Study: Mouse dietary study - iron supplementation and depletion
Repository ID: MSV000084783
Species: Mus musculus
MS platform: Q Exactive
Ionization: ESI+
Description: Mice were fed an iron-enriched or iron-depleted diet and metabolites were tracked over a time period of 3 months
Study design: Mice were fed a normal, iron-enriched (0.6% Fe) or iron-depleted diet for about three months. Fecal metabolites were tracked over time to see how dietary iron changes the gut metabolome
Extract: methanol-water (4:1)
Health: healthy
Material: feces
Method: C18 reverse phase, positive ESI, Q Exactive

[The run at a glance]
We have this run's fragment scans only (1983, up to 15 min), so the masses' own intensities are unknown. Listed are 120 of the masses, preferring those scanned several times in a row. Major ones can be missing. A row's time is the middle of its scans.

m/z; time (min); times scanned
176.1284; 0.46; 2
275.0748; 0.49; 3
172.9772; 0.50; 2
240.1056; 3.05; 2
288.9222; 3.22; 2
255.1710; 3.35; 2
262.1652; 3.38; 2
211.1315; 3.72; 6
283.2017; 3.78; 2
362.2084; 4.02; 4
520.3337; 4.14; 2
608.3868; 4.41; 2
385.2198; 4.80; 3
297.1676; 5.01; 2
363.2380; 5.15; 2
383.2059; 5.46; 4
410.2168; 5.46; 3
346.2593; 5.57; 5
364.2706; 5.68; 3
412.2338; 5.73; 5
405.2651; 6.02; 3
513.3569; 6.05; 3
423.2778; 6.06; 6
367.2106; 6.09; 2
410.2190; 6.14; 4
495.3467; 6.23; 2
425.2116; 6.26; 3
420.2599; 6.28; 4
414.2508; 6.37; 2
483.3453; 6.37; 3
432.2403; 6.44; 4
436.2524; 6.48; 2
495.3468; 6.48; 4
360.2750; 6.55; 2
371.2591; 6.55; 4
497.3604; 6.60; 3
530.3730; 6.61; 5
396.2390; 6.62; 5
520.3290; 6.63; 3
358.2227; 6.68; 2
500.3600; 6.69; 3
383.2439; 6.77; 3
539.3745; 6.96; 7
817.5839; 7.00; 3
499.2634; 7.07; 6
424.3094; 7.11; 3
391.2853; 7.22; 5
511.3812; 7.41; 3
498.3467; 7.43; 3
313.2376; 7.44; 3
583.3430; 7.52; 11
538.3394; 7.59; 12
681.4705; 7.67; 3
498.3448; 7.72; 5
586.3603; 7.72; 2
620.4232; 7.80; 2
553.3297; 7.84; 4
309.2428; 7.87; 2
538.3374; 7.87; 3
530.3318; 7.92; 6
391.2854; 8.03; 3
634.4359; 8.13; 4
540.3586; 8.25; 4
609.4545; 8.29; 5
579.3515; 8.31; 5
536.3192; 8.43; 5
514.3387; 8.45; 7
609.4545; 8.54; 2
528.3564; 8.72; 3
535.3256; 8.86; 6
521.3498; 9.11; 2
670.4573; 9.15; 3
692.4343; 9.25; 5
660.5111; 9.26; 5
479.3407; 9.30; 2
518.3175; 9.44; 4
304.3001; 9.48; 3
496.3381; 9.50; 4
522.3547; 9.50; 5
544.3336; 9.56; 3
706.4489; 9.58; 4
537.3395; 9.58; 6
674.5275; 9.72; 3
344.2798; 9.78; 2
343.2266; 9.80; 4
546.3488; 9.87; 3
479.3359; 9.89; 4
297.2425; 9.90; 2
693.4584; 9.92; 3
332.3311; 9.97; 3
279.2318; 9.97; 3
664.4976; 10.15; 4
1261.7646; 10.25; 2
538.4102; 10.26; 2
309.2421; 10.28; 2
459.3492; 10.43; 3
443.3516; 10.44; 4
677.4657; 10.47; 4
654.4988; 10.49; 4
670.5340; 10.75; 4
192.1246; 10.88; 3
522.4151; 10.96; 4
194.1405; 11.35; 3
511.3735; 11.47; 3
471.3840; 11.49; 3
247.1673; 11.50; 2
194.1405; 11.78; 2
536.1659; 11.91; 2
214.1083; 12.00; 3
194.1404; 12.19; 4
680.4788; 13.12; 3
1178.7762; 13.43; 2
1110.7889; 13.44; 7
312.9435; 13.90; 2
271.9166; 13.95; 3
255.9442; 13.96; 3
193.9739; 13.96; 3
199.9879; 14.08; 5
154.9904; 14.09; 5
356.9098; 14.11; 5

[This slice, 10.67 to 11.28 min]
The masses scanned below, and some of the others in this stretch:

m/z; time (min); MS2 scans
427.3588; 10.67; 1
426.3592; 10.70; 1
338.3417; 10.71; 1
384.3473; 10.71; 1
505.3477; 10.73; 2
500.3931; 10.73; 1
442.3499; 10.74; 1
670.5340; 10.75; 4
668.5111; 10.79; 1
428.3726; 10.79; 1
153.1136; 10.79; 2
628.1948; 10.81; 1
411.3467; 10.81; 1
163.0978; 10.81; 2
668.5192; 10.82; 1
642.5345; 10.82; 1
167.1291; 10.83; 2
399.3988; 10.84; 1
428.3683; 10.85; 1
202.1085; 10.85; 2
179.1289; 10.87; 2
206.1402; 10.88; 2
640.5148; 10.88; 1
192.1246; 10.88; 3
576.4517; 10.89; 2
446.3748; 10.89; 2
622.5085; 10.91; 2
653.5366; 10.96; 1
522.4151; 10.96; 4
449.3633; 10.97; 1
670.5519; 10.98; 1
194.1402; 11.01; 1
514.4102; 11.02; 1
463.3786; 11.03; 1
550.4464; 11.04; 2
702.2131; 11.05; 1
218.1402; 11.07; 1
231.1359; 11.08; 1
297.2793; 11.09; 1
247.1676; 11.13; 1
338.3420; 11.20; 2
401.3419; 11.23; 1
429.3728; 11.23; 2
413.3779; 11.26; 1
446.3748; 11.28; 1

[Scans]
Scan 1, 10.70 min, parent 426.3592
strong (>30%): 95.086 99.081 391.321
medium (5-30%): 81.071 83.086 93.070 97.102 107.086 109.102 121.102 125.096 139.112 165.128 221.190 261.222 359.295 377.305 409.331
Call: Formula only (level 4): ion C25H48NO4+; adduct uncertain.
Peak assignments:
  81.071 = C6H9+
  83.086 = C6H11+
  93.070 = C7H9+
  95.086 = C7H11+
  97.102 = C7H13+
  99.081 = C6H11O+
  107.086 = C8H11+
  109.102 = C8H13+
  121.102 = C9H13+
  125.096 = C8H13O+
  139.112 = C9H15O+
  165.128 = C11H17O+
  221.190 = C15H25O+
  359.295 = C24H39O2+
  377.305 = C24H41O3+
  391.321 = C25H43O3+ (H2O + NH3 lost)
  409.331 = C25H45O4+ (NH3 lost)

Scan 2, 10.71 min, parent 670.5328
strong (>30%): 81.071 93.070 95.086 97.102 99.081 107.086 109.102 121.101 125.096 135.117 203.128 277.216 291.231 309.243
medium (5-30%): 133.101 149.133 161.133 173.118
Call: Fragments with one fitting formula: 161.133 C12H17+, 149.133 C11H17+, 135.117 C10H15+, 133.101 C10H13+, 121.101 C9H13+, 109.102 C8H13+, 107.086 C8H11+, 99.081 C6H11O+, 97.102 C7H13+, 95.086 C7H11+, 93.070 C7H9+, 81.071 C6H9+. No formula scored well. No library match.

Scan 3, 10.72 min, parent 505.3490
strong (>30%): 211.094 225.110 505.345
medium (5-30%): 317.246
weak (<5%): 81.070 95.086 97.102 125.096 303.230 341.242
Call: Likely formula C28H50O6 ([M+Na]+, ion C28H50NaO6+). Another ion of the same compound would help confirm this.
Peak assignments:
  211.094 = C9H16NaO4+
  225.110 = C10H18NaO4+
  317.246 = C19H34NaO2+

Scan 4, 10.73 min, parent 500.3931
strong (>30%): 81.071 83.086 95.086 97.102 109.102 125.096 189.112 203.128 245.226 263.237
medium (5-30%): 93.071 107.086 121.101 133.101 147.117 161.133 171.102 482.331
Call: Comes out with scan 3, and together they fit one molecule, C28H50O6, as [M+Na]+ there and [M+NH4]+ here. So this ion is probably C28H54NO6+.
Peak assignments:
  81.071 = C6H9+
  83.086 = C6H11+
  93.071 = C7H9+
  95.086 = C7H11+
  97.102 = C7H13+
  107.086 = C8H11+
  109.102 = C8H13+
  121.101 = C9H13+
  125.096 = C8H13O+
  133.101 = C10H13+
  147.117 = C11H15+
  161.133 = C12H17+
  171.102 = C9H15O3+
  189.112 = C9H17O4+
  203.128 = C10H19O4+
  245.226 = C18H29+
  263.237 = C18H31O+

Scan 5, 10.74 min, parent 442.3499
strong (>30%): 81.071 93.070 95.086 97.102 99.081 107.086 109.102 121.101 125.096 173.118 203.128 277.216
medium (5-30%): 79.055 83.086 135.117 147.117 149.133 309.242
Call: Fragments with one fitting formula: 149.133 C11H17+, 147.117 C11H15+, 135.117 C10H15+, 121.101 C9H13+, 109.102 C8H13+, 107.086 C8H11+, 99.081 C6H11O+, 97.102 C7H13+, 95.086 C7H11+, 93.070 C7H9+, 83.086 C6H11+, 81.071 C6H9+, 79.055 C6H7+. No formula scored well. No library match.

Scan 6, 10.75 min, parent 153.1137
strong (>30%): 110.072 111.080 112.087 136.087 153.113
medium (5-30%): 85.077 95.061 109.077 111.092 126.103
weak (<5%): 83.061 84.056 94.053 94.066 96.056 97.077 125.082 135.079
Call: Ion formula C7H13N4+; adduct and structure open.
Peak assignments:
  85.077 = C4H9N2+ (C3H4N2 lost)
  95.061 = C5H7N2+ (C2H6N2 lost)
  109.077 = C6H9N2+ (CH4N2 lost)
  110.072 = C5H8N3+ (C2H5N lost)
  111.092 = C6H11N2+ (CH2N2 lost)
  112.087 = C5H10N3+ (C2H3N lost)
  126.103 = C6H12N3+ (HCN lost)
  136.087 = C7H10N3+ (NH3 lost)
  153.113 = C7H13N4+ (precursor)

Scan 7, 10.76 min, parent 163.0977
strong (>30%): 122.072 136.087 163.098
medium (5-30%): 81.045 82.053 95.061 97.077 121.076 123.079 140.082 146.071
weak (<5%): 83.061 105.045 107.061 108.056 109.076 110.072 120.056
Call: Ion formula C8H11N4+; adduct and structure open.
Peak assignments:
  81.045 = C4H5N2+ (C4H6N2 lost)
  95.061 = C5H7N2+ (C3H4N2 lost)
  97.077 = C5H9N2+ (C3H2N2 lost)
  110.072 = C5H8N3+ (C3H3N lost)
  120.056 = C6H6N3+ (C2H5N lost)
  121.076 = C7H9N2+ (CH2N2 lost)
  122.072 = C6H8N3+ (C2H3N lost)
  123.079 = C6H9N3+•
  136.087 = C7H10N3+ (HCN lost)
  146.071 = C8H8N3+ (NH3 lost)
  163.098 = C8H11N4+ (precursor)

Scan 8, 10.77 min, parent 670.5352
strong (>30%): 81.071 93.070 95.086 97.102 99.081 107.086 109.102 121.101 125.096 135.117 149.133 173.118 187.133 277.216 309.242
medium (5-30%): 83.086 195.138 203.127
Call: Tentative composition C39H73O8+.

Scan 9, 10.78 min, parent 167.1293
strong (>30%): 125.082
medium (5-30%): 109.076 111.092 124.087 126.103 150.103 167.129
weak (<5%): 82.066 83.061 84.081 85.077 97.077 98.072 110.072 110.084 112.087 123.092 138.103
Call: Likely formula C8H14N4 ([M+H]+, ion C8H15N4+).
Peak assignments:
  85.077 = C4H9N2+ (C4H6N2 lost)
  109.076 = C6H9N2+ (C2H6N2 lost)
  111.092 = C6H11N2+ (C2H4N2 lost)
  112.087 = C5H10N3+ (C3H5N lost)
  124.087 = C6H10N3+ (C2H5N lost)
  125.082 = C5H9N4+ (C3H6 lost)
  126.103 = C6H12N3+ (C2H3N lost)
  150.103 = C8H12N3+ (NH3 lost)
  167.129 = C8H15N4+ (precursor)

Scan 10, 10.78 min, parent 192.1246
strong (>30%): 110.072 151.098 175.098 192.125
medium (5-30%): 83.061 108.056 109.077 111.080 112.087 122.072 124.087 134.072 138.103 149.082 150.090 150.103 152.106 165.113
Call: Ion formula C9H14N5+; adduct and structure open.
Peak assignments:
  83.061 = C4H7N2+
  108.056 = C5H6N3+ (C4H8N2 lost)
  109.077 = C6H9N2+ (C3H5N3 lost)
  110.072 = C5H8N3+ (C4H6N2 lost)
  112.087 = C5H10N3+ (C4H4N2 lost)
  122.072 = C6H8N3+ (C3H6N2 lost)
  124.087 = C6H10N3+ (C3H4N2 lost)
  134.072 = C7H8N3+ (C2H6N2 lost)
  138.103 = C7H12N3+ (C2H2N2 lost)
  149.082 = C7H9N4+ (C2H5N lost)
  150.090 = C7H10N4+•
  150.103 = C8H12N3+ (CH2N2 lost)
  151.098 = C7H11N4+ (C2H3N lost)
  152.106 = C7H12N4+•
  165.113 = C8H13N4+ (HCN lost)
  175.098 = C9H11N4+ (NH3 lost)
  192.125 = C9H14N5+ (precursor)

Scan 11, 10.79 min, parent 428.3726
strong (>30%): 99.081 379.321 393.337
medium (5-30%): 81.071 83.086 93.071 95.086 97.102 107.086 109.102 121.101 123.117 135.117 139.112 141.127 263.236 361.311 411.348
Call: Tentative composition C25H50NO4+.
Peak assignments:
  81.071 = C6H9+
  83.086 = C6H11+
  93.071 = C7H9+
  95.086 = C7H11+
  97.102 = C7H13+
  99.081 = C6H11O+
  107.086 = C8H11+
  109.102 = C8H13+
  121.101 = C9H13+
  123.117 = C9H15+
  135.117 = C10H15+
  139.112 = C9H15O+
  141.127 = C9H17O+
  361.311 = C24H41O2+
  379.321 = C24H43O3+
  393.337 = C25H45O3+ (H2O + NH3 lost)
  411.348 = C25H47O4+ (NH3 lost)

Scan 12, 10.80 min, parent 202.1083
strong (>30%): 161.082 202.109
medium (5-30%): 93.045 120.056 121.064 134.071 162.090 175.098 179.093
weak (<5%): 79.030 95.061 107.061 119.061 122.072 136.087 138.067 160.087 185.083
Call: Ion formula C10H12N5+; adduct and structure open.
Peak assignments:
  79.030 = C4H3N2+
  93.045 = C5H5N2+
  120.056 = C6H6N3+ (C4H6N2 lost)
  134.071 = C7H8N3+ (C3H4N2 lost)
  161.082 = C8H9N4+ (C2H3N lost)
  175.098 = C9H11N4+ (HCN lost)
  202.109 = C10H12N5+ (precursor)

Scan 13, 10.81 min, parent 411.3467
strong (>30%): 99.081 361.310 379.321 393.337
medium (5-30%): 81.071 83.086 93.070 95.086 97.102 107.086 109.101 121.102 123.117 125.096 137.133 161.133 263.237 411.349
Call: Ion formula C25H47O4+; adduct and structure open.
Peak assignments:
  81.071 = C6H9+
  83.086 = C6H11+
  93.070 = C7H9+
  95.086 = C7H11+
  97.102 = C7H13+
  99.081 = C6H11O+
  107.086 = C8H11+
  109.101 = C8H13+
  121.102 = C9H13+
  123.117 = C9H15+
  125.096 = C8H13O+
  137.133 = C10H17+
  161.133 = C12H17+
  263.237 = C18H31O+
  361.310 = C24H41O2+
  379.321 = C24H43O3+ (CH4O lost)
  393.337 = C25H45O3+ (H2O lost)
  411.349 = C25H47O4+ (precursor)

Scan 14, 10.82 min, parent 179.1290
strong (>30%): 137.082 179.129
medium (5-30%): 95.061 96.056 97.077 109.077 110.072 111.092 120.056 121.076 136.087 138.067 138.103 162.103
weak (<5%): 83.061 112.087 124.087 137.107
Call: Ion formula C9H15N4+; adduct and structure open.
Peak assignments:
  83.061 = C4H7N2+ (C5H8N2 lost)
  95.061 = C5H7N2+ (C4H8N2 lost)
  96.056 = C4H6N3+ (C5H9N lost)
  97.077 = C5H9N2+ (C4H6N2 lost)
  109.077 = C6H9N2+ (C3H6N2 lost)
  110.072 = C5H8N3+ (C4H7N lost)
  111.092 = C6H11N2+ (C3H4N2 lost)
  112.087 = C5H10N3+ (C4H5N lost)
  120.056 = C6H6N3+ (C3H9N lost)
  121.076 = C7H9N2+ (C2H6N2 lost)
  124.087 = C6H10N3+ (C3H5N lost)
  136.087 = C7H10N3+ (C2H5N lost)
  137.082 = C6H9N4+ (C3H6 lost)
  137.107 = C8H13N2+ (CH2N2 lost)
  138.103 = C7H12N3+ (C2H3N lost)
  162.103 = C9H12N3+ (NH3 lost)
  179.129 = C9H15N4+ (precursor)

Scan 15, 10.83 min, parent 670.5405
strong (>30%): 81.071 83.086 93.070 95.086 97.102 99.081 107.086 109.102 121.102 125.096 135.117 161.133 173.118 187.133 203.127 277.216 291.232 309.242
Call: Candidate ion formulas, none certain: C42H72NO5+, score 0.77. Top candidate: [M+NH4]+ of C42H68O5. Under C42H72NO5+: assigned ions: 309.242 C19H33O3+, 291.232 C19H31O2+, 277.216 C18H29O2+, 187.133 C10H19O3+, 173.118 C9H17O3+, 161.133 C12H17+, 135.117 C10H15+, 125.096 C8H13O+, 121.102 C9H13+, 109.102 C8H13+, 107.086 C8H11+, 99.081 C6H11O+, 97.102 C7H13+, 95.086 C7H11+, 93.070 C7H9+, 83.086 C6H11+, 81.071 C6H9+. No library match.

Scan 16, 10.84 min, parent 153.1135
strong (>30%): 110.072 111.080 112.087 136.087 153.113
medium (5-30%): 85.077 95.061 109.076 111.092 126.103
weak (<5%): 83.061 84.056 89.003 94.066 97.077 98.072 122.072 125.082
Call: Ion formula C7H13N4+; adduct and structure open.
Peak assignments:
  85.077 = C4H9N2+ (C3H4N2 lost)
  95.061 = C5H7N2+ (C2H6N2 lost)
  109.076 = C6H9N2+ (CH4N2 lost)
  110.072 = C5H8N3+ (C2H5N lost)
  111.092 = C6H11N2+ (CH2N2 lost)
  112.087 = C5H10N3+ (C2H3N lost)
  126.103 = C6H12N3+ (HCN lost)
  136.087 = C7H10N3+ (NH3 lost)
  153.113 = C7H13N4+ (precursor)

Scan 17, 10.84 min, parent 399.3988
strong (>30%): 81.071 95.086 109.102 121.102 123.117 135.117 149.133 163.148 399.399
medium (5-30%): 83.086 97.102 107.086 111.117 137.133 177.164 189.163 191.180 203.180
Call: Ion formula C29H51+; adduct and structure open. Class: Steroids and steroid derivatives.
Peak assignments:
  81.071 = C6H9+
  83.086 = C6H11+
  95.086 = C7H11+
  97.102 = C7H13+
  107.086 = C8H11+
  109.102 = C8H13+
  111.117 = C8H15+
  121.102 = C9H13+
  123.117 = C9H15+
  135.117 = C10H15+
  137.133 = C10H17+
  149.133 = C11H17+
  163.148 = C12H19+
  177.164 = C13H21+
  189.163 = C14H21+
  191.180 = C14H23+
  203.180 = C15H23+
  399.399 = C29H51+ (precursor)

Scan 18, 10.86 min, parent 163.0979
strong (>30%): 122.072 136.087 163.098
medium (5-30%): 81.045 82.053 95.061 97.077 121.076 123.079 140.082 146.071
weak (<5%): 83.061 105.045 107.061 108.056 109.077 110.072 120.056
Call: Ion formula C8H11N4+; adduct and structure open.
Peak assignments:
  81.045 = C4H5N2+ (C4H6N2 lost)
  95.061 = C5H7N2+ (C3H4N2 lost)
  97.077 = C5H9N2+ (C3H2N2 lost)
  110.072 = C5H8N3+ (C3H3N lost)
  120.056 = C6H6N3+ (C2H5N lost)
  121.076 = C7H9N2+ (CH2N2 lost)
  122.072 = C6H8N3+ (C2H3N lost)
  123.079 = C6H9N3+•
  136.087 = C7H10N3+ (HCN lost)
  146.071 = C8H8N3+ (NH3 lost)
  163.098 = C8H11N4+ (precursor)

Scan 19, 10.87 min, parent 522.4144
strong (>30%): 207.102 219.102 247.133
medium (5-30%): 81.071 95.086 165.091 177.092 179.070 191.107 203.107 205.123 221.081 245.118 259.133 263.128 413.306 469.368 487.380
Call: Tentative composition C31H56NO5+. This scan alone may not settle the call.
Peak assignments:
  81.071 = C6H9+
  95.086 = C7H11+
  165.091 = C10H13O2+
  177.092 = C11H13O2+
  191.107 = C12H15O2+
  203.107 = C13H15O2+
  205.123 = C13H17O2+
  207.102 = C12H15O3+
  219.102 = C13H15O3+
  221.081 = C12H13O4+
  245.118 = C15H17O3+
  247.133 = C15H19O3+
  259.133 = C16H19O3+
  263.128 = C15H19O4+
  469.368 = C31H49O3+ (2 H2O + NH3 lost)
  487.380 = C31H51O4+ (H2O + NH3 lost)

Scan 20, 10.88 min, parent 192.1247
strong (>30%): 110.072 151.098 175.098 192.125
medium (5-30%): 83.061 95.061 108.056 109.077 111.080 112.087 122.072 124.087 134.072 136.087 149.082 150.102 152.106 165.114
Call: Ion formula C9H14N5+; adduct and structure open.
Peak assignments:
  83.061 = C4H7N2+
  95.061 = C5H7N2+ (C4H7N3 lost)
  108.056 = C5H6N3+ (C4H8N2 lost)
  109.077 = C6H9N2+ (C3H5N3 lost)
  110.072 = C5H8N3+ (C4H6N2 lost)
  112.087 = C5H10N3+ (C4H4N2 lost)
  122.072 = C6H8N3+ (C3H6N2 lost)
  124.087 = C6H10N3+ (C3H4N2 lost)
  134.072 = C7H8N3+ (C2H6N2 lost)
  136.087 = C7H10N3+ (C2H4N2 lost)
  149.082 = C7H9N4+ (C2H5N lost)
  150.102 = C8H12N3+ (CH2N2 lost)
  151.098 = C7H11N4+ (C2H3N lost)
  152.106 = C7H12N4+•
  165.114 = C8H13N4+ (HCN lost)
  175.098 = C9H11N4+ (NH3 lost)
  192.125 = C9H14N5+ (precursor)

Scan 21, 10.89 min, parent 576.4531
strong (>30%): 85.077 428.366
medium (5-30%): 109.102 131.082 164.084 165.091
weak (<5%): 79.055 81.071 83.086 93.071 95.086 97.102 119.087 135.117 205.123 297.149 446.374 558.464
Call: Fragments with one fitting formula: 131.082 C5H11N2O2+, 109.102 C8H13+, 85.077 C4H9N2+. No formula scored well. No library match.

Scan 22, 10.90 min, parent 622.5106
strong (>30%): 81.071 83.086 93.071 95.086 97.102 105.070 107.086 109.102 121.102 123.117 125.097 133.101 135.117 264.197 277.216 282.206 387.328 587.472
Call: Fragments with one fitting formula: 135.117 C10H15+, 133.101 C10H13+, 123.117 C9H15+, 121.102 C9H13+, 109.102 C8H13+, 107.086 C8H11+, 105.070 C8H9+, 97.102 C7H13+, 95.086 C7H11+, 93.071 C7H9+, 83.086 C6H11+, 81.071 C6H9+. No formula scored well. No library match.

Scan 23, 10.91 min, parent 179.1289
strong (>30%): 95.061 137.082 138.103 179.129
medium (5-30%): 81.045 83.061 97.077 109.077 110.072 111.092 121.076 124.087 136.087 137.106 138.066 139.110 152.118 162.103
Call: Ion formula C9H15N4+; adduct and structure open.
Peak assignments:
  81.045 = C4H5N2+ (C5H10N2 lost)
  83.061 = C4H7N2+ (C5H8N2 lost)
  95.061 = C5H7N2+ (C4H8N2 lost)
  97.077 = C5H9N2+ (C4H6N2 lost)
  109.077 = C6H9N2+ (C3H6N2 lost)
  110.072 = C5H8N3+ (C4H7N lost)
  111.092 = C6H11N2+ (C3H4N2 lost)
  121.076 = C7H9N2+ (C2H6N2 lost)
  124.087 = C6H10N3+ (C3H5N lost)
  136.087 = C7H10N3+ (C2H5N lost)
  137.082 = C6H9N4+ (C3H6 lost)
  138.103 = C7H12N3+ (C2H3N lost)
  152.118 = C8H14N3+ (HCN lost)
  162.103 = C9H12N3+ (NH3 lost)
  179.129 = C9H15N4+ (precursor)

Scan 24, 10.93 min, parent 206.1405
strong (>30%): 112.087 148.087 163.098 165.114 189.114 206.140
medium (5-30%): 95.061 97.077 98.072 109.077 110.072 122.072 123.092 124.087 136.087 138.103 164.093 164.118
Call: Ion formula C10H16N5+; adduct and structure open.
Peak assignments:
  95.061 = C5H7N2+
  97.077 = C5H9N2+
  98.072 = C4H8N3+
  109.077 = C6H9N2+ (C4H7N3 lost)
  110.072 = C5H8N3+ (C5H8N2 lost)
  112.087 = C5H10N3+ (C5H6N2 lost)
  122.072 = C6H8N3+ (C4H8N2 lost)
  123.092 = C7H11N2+ (C3H5N3 lost)
  124.087 = C6H10N3+ (C4H6N2 lost)
  136.087 = C7H10N3+ (C3H6N2 lost)
  138.103 = C7H12N3+ (C3H4N2 lost)
  148.087 = C8H10N3+ (C2H6N2 lost)
  163.098 = C8H11N4+ (C2H5N lost)
  164.093 = C7H10N5+ (C3H6 lost)
  165.114 = C8H13N4+ (C2H3N lost)
  189.114 = C10H13N4+ (NH3 lost)
  206.140 = C10H16N5+ (precursor)

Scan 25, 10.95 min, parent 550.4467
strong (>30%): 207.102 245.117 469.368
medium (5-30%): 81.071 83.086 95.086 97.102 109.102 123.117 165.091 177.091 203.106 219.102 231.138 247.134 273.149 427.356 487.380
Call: Likely formula C33H56O5 ([M+NH4]+, ion C33H60NO5+).
Peak assignments:
  81.071 = C6H9+
  83.086 = C6H11+
  95.086 = C7H11+
  97.102 = C7H13+
  109.102 = C8H13+
  123.117 = C9H15+
  165.091 = C10H13O2+
  177.091 = C11H13O2+
  203.106 = C13H15O2+
  207.102 = C12H15O3+
  219.102 = C13H15O3+
  231.138 = C15H19O2+
  245.117 = C15H17O3+
  247.134 = C15H19O3+
  273.149 = C17H21O3+
  469.368 = C31H49O3+
  487.380 = C31H51O4+

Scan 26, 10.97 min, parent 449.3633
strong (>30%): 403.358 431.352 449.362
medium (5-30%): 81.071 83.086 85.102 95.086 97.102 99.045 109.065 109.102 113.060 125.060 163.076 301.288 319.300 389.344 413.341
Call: Ion formula C28H49O4+; adduct and structure open.
Peak assignments:
  81.071 = C6H9+
  83.086 = C6H11+
  85.102 = C6H13+
  95.086 = C7H11+
  97.102 = C7H13+
  99.045 = C5H7O2+
  109.065 = C7H9O+
  109.102 = C8H13+
  113.060 = C6H9O2+
  125.060 = C7H9O2+
  163.076 = C10H11O2+
  301.288 = C22H37+
  319.300 = C22H39O+
  389.344 = C26H45O2+ (C2H4O2 lost)
  403.358 = C27H47O2+ (CH2O2 lost)
  413.341 = C28H45O2+ (2 H2O lost)
  431.352 = C28H47O3+ (H2O lost)
  449.362 = C28H49O4+ (precursor)

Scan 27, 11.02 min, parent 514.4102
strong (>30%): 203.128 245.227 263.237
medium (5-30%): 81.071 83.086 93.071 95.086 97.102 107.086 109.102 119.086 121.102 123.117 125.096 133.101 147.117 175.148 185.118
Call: Likely formula C29H52O6 ([M+NH4]+, ion C29H56NO6+). Class: Fatty Acyls.
Peak assignments:
  81.071 = C6H9+
  83.086 = C6H11+
  93.071 = C7H9+
  95.086 = C7H11+
  97.102 = C7H13+
  107.086 = C8H11+
  109.102 = C8H13+
  119.086 = C9H11+
  121.102 = C9H13+
  123.117 = C9H15+
  125.096 = C8H13O+
  133.101 = C10H13+
  147.117 = C11H15+
  175.148 = C13H19+
  185.118 = C10H17O3+
  203.128 = C10H19O4+
  245.227 = C18H29+
  263.237 = C18H31O+

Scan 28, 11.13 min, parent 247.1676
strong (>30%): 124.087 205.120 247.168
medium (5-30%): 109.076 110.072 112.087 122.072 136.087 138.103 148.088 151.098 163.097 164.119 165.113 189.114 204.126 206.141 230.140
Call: Ion formula C12H19N6+; adduct and structure open. Another ion of the same compound would help confirm this.
Peak assignments:
  109.076 = C6H9N2+
  110.072 = C5H8N3+
  112.087 = C5H10N3+
  122.072 = C6H8N3+
  124.087 = C6H10N3+
  136.087 = C7H10N3+
  138.103 = C7H12N3+
  148.088 = C8H10N3+ (C4H9N3 lost)
  151.098 = C7H11N4+ (C5H8N2 lost)
  164.119 = C9H14N3+ (C3H5N3 lost)
  165.113 = C8H13N4+ (C4H6N2 lost)
  189.114 = C10H13N4+ (C2H6N2 lost)
  204.126 = C10H14N5+ (C2H5N lost)
  205.120 = C9H13N6+ (C3H6 lost)
  206.141 = C10H16N5+ (C2H3N lost)
  230.140 = C12H16N5+ (NH3 lost)
  247.168 = C12H19N6+ (precursor)

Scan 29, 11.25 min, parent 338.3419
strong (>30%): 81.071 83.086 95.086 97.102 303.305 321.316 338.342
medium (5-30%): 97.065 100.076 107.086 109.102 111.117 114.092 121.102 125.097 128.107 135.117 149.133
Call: Likely formula C22H43NO ([M+H]+, ion C22H44NO+). Class: Fatty Acyls.
Peak assignments:
  81.071 = C6H9+
  83.086 = C6H11+
  95.086 = C7H11+
  97.065 = C6H9O+
  97.102 = C7H13+
  100.076 = C5H10NO+
  107.086 = C8H11+
  109.102 = C8H13+
  111.117 = C8H15+
  114.092 = C6H12NO+
  121.102 = C9H13+
  125.097 = C8H13O+
  128.107 = C7H14NO+
  135.117 = C10H15+
  149.133 = C11H17+
  303.305 = C22H39+ (H2O + NH3 lost)
  321.316 = C22H41O+ (NH3 lost)
  338.342 = C22H44NO+ (precursor)

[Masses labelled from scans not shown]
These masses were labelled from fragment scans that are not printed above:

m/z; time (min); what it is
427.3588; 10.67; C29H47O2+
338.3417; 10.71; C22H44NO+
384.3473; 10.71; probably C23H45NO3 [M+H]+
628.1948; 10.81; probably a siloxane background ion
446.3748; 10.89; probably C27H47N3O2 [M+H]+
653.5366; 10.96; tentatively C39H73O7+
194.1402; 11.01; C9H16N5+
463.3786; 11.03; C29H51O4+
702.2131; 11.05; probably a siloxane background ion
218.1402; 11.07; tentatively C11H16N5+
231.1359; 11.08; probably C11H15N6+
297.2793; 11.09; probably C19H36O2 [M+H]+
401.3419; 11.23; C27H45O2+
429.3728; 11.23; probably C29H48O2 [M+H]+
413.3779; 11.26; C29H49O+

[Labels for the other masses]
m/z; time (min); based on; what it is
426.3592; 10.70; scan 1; C25H48NO4+
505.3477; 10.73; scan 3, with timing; probably [M+Na]+ of the molecule that gives 500.3931 (C28H50O6)
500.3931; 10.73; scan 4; probably C28H50O6 [M+NH4]+
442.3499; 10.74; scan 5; unknown
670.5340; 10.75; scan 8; perhaps an isotope peak of C39H73O8+
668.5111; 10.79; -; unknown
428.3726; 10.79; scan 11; tentatively C25H50NO4+
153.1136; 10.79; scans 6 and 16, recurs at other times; C7H13N4+ (perhaps background, or a peak's tail)
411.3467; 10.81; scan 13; C25H47O4+
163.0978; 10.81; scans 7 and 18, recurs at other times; C8H11N4+ (perhaps background, or a peak's tail)
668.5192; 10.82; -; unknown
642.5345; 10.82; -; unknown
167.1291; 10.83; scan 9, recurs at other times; probably C8H14N4 [M+H]+ (perhaps background, or a peak's tail)
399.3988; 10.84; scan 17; C29H51+
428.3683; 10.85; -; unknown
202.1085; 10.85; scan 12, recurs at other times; C10H12N5+ (perhaps background, or a peak's tail)
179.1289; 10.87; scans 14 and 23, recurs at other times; C9H15N4+ (perhaps background, or a peak's tail)
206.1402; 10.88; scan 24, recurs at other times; C10H16N5+ (perhaps background, or a peak's tail)
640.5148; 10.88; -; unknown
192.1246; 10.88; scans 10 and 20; C9H14N5+
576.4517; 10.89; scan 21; unknown
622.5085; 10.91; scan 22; unknown
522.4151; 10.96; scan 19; tentatively C31H56NO5+
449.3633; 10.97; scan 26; C28H49O4+
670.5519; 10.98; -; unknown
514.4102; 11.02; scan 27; probably C29H52O6 [M+NH4]+
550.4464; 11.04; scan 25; probably C33H56O5 [M+NH4]+
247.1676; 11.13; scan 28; probably C12H19N6+
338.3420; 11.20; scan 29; probably C22H43NO [M+H]+
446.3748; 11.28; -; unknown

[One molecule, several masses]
- At 10.73 min, 2 masses probably come from one molecule, C28H50O6: 500.3931 [M+NH4]+ and 505.3477 [M+Na]+.